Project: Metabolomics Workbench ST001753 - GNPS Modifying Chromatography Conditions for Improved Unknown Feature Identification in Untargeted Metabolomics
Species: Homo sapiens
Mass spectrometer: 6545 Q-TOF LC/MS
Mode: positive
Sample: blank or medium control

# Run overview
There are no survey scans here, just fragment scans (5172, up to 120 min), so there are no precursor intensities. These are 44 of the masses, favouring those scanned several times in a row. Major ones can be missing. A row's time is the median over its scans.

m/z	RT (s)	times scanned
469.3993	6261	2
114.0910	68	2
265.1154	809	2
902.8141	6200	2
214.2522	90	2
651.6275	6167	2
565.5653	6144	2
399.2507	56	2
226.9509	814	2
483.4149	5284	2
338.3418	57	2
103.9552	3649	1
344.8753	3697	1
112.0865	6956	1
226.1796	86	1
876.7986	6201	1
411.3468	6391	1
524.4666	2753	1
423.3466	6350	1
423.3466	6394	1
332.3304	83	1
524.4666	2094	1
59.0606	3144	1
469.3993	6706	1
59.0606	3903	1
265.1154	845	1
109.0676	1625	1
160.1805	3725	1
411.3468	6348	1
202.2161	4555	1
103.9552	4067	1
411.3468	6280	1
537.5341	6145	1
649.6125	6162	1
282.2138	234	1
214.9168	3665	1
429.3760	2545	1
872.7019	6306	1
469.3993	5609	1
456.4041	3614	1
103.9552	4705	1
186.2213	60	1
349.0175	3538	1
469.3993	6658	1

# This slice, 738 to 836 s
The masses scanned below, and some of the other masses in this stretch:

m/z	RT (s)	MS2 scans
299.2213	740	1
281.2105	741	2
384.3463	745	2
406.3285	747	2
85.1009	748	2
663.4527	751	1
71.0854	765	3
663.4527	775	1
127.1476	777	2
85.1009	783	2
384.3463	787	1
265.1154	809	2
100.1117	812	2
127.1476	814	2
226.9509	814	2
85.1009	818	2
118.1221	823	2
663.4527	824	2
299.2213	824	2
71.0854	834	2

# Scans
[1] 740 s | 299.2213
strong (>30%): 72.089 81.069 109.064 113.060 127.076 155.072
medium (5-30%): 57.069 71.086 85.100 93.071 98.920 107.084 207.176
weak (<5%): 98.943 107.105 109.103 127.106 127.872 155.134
C17H31O4+; most likely C17H30O4 as [M+H]+. No structure assigned. Confidence 0.96.
Candidates for C17H30O4 [M+H]+, with the chance of each:
  2-(7-methyloctoxycarbonyl)cyclohexane-1-carboxylic acid, CC(C)CCCCCCOC(=O)C1CCCCC1C(=O)O (in silico) (0.07)
  Mono-isononyl-cyclohexane-1,2-dicarboxylate, CCCCC(C)CCCOC(=O)C1CCCCC1C(=O)O (0.05)
  something else (0.88)

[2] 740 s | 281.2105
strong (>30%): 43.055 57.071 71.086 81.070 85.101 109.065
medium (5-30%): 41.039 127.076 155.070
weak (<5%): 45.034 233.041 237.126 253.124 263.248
The ion is C17H29O3+. Confidence 0.99.

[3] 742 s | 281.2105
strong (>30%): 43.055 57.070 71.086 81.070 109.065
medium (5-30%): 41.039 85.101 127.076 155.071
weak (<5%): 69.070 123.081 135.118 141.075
Peaks explained: 71.086 C5H11+, 57.070 C4H9+, 43.055 C3H7+. The ion is C17H29O3+. Confidence 0.99.

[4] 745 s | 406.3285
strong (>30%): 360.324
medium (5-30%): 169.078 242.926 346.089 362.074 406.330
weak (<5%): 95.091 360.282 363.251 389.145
The ion is C23H45NNaO3+. This ion alone may not settle the call. Confidence 0.95.

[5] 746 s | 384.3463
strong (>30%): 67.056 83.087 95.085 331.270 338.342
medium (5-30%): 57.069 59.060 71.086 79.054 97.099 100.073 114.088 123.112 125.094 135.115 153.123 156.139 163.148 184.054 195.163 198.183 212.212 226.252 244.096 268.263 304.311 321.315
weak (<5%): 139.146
Losses from the precursor: CH2O2 to 338.342. The ion is C23H46NO3+.

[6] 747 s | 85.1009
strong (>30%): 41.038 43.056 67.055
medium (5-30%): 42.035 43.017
The ion is C6H13+. This scan alone may not settle the call. Some main peaks are unassigned, so the spectrum may be mixed.

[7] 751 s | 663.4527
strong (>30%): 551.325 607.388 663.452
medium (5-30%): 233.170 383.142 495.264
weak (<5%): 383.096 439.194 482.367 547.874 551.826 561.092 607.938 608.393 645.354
Losses from the precursor: C4H8 to 607.388. Assigned product ions: 607.388 C38H56O4P+, 551.325 C34H48O4P+. [M+H]+ of C42H63O4P, probably Tris(2,4-di-tert-butylphenyl)phosphate, CC(C)(C)c1ccc(OP(=O)(Oc2ccc(C(C)(C)C)cc2C(C)(C)C)Oc2ccc(C(C)(C)C)cc2C(C)(C)C)c(C(C)(C)C)c1. Confidence 0.76. Likely class: Organic phosphoric acids and derivatives.
Candidates for C42H63O4P [M+H]+, with the chance of each:
  Tris(2,4-di-tert-butylphenyl)phosphate, CC(C)(C)c1ccc(OP(=O)(Oc2ccc(C(C)(C)C)cc2C(C)(C)C)Oc2ccc(C(C)(C)C)cc2C(C)(C)C)c(C(C)(C)C)c1 (0.76)
  something else (0.24)

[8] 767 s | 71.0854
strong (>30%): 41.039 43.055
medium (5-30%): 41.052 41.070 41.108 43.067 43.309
Losses from the precursor: C2H4 to 43.055. Assigned ions: 43.055 C3H7+, 41.039 C3H5+. The ion is C5H11+. Confidence 1.00.

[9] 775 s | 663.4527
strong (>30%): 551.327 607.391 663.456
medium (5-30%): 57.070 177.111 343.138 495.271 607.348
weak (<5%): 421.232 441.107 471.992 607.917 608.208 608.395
Losses from the precursor: C4H8 to 607.391. Peaks explained: 607.391 C38H56O4P+, 551.327 C34H48O4P+, 57.070 C4H9+. [M+H]+ of C42H63O4P, probably Tris(2,4-di-tert-butylphenyl)phosphate, CC(C)(C)c1ccc(OP(=O)(Oc2ccc(C(C)(C)C)cc2C(C)(C)C)Oc2ccc(C(C)(C)C)cc2C(C)(C)C)c(C(C)(C)C)c1. Confidence 0.75. Likely class: Organic phosphoric acids and derivatives.
Candidates for C42H63O4P [M+H]+, with the chance of each:
  Tris(2,4-di-tert-butylphenyl)phosphate, CC(C)(C)c1ccc(OP(=O)(Oc2ccc(C(C)(C)C)cc2C(C)(C)C)Oc2ccc(C(C)(C)C)cc2C(C)(C)C)c(C(C)(C)C)c1 (0.75)
  something else (0.25)

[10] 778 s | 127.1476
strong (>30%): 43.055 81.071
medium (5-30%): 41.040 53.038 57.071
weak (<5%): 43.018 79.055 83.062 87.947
Assigned product ions: 43.055 C3H7+, 41.040 C3H5+. The ion is C9H19+. Some main peaks are unassigned, so the spectrum may be mixed.

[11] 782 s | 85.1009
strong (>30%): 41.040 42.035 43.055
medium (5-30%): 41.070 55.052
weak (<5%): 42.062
Losses from the precursor: C3H6 to 43.055. The ion is C6H13+. This ion alone may not settle the call. Some main peaks are unassigned, so the spectrum may be mixed.

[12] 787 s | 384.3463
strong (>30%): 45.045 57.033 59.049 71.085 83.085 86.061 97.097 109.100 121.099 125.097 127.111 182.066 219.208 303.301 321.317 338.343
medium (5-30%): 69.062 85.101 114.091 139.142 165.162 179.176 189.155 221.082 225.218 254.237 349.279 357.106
Losses from the precursor: CH2O2 to 338.343. The ion is C23H46NO3+.

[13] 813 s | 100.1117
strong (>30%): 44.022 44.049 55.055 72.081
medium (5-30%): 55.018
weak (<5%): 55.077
Losses from the precursor: C2H4 to 72.081, C2H7N to 55.055, C4H8 to 44.049. C6H14N+; most likely C6H13N as [M+H]+. No structure assigned. Confidence 0.84.

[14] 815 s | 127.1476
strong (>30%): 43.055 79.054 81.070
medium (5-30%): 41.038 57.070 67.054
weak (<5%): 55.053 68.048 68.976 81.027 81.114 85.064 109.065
Peaks explained: 57.070 C4H9+, 43.055 C3H7+, 41.038 C3H5+. The ion is C9H19+. Some main peaks are unassigned, so the spectrum may be mixed.

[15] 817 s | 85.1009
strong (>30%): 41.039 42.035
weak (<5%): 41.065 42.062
The ion is C6H13+. Confidence 0.99.

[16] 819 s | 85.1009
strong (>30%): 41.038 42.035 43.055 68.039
The ion is C6H13+. Confidence 0.91.

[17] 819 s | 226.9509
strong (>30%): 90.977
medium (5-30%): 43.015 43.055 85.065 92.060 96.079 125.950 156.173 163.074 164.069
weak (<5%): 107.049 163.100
Reads as salt cluster ion. This scan alone may not settle the call. Confidence 0.95.

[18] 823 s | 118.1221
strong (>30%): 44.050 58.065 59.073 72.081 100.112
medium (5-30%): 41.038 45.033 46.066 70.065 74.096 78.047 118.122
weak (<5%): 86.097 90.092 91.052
[M+H]+, C6H15NO, CCN(CC)CCO, N,N-Diethylethanolamine [level 2] A positional isomer or stereoisomer could give the same spectrum. Compound class: Organonitrogen compounds.

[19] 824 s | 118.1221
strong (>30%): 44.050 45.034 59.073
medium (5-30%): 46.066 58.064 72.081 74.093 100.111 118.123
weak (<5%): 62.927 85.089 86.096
Neutral losses: C4H11N (diethylamine) to 45.034. C6H15NO, seen as [M+H]+. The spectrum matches N,N-Diethylethanolamine, CCN(CC)CCO (MSI level 2).

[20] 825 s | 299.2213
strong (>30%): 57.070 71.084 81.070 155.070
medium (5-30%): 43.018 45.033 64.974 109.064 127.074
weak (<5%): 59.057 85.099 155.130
C17H31O4+; most likely C17H30O4 as [M+H]+. No structure assigned. Confidence 0.97.
Candidates for C17H30O4 [M+H]+, with the chance of each:
  2-(7-methyloctoxycarbonyl)cyclohexane-1-carboxylic acid, CC(C)CCCCCCOC(=O)C1CCCCC1C(=O)O (in silico) (0.07)
  Mono-isononyl-cyclohexane-1,2-dicarboxylate, CCCCC(C)CCCOC(=O)C1CCCCC1C(=O)O (0.05)
  something else (0.88)

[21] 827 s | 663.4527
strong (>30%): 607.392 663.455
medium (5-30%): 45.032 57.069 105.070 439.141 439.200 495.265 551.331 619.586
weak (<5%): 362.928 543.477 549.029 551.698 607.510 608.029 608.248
Losses from the precursor: C4H8 to 607.392. [M+H]+ of C42H63O4P, probably Tris(2,4-di-tert-butylphenyl)phosphate, CC(C)(C)c1ccc(OP(=O)(Oc2ccc(C(C)(C)C)cc2C(C)(C)C)Oc2ccc(C(C)(C)C)cc2C(C)(C)C)c(C(C)(C)C)c1. Confidence 0.89. Likely class: Organic phosphoric acids and derivatives.
Candidates for C42H63O4P [M+H]+, with the chance of each:
  Tris(2,4-di-tert-butylphenyl)phosphate, CC(C)(C)c1ccc(OP(=O)(Oc2ccc(C(C)(C)C)cc2C(C)(C)C)Oc2ccc(C(C)(C)C)cc2C(C)(C)C)c(C(C)(C)C)c1 (0.89)
  something else (0.11)

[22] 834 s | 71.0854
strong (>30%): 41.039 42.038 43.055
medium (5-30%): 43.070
Losses from the precursor: C2H4 to 43.055. The ion is C5H11+. Confidence 0.99.

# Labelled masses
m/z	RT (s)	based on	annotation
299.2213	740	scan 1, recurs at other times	probably C17H30O4 [M+H]+ (perhaps background, or a peak's tail)
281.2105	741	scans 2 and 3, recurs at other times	C17H29O3+ (perhaps background, or a peak's tail)
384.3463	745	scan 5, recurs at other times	probably C23H46NO3+ (perhaps background, or a peak's tail)
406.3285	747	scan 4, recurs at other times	probably C23H45NNaO3+ (perhaps background, or a peak's tail)
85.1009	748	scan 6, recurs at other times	probably C6H13+ (the spectrum may be mixed) (perhaps background, or a peak's tail)
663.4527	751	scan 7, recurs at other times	likely Tris(2,4-di-tert-butylphenyl)phosphate, C42H63O4P [M+H]+, usually a lab contaminant (perhaps background, or a peak's tail)
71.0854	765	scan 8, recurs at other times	C5H11+ (perhaps background, or a peak's tail)
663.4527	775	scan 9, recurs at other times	likely Tris(2,4-di-tert-butylphenyl)phosphate, C42H63O4P [M+H]+, usually a lab contaminant (perhaps background, or a peak's tail)
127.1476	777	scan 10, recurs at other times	probably C9H19+ (the spectrum may be mixed) (perhaps background, or a peak's tail)
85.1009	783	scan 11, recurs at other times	probably C6H13+ (the spectrum may be mixed) (perhaps background, or a peak's tail)
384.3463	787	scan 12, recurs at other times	probably C23H46NO3+ (perhaps background, or a peak's tail)
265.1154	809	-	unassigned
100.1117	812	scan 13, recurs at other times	probably C6H13N [M+H]+ (perhaps background, or a peak's tail)
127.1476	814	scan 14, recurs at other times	probably C9H19+ (the spectrum may be mixed) (perhaps background, or a peak's tail)
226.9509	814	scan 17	probably a salt cluster ion
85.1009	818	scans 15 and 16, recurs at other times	C6H13+ (perhaps background, or a peak's tail)
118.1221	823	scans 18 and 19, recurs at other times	putatively N,N-Diethylethanolamine, C6H15NO [M+H]+, usually a lab contaminant (perhaps background, or a peak's tail)
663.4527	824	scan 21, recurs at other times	likely Tris(2,4-di-tert-butylphenyl)phosphate, C42H63O4P [M+H]+, usually a lab contaminant (perhaps background, or a peak's tail)
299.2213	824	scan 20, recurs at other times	probably C17H30O4 [M+H]+ (perhaps background, or a peak's tail)
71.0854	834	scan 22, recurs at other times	C5H11+ (perhaps background, or a peak's tail)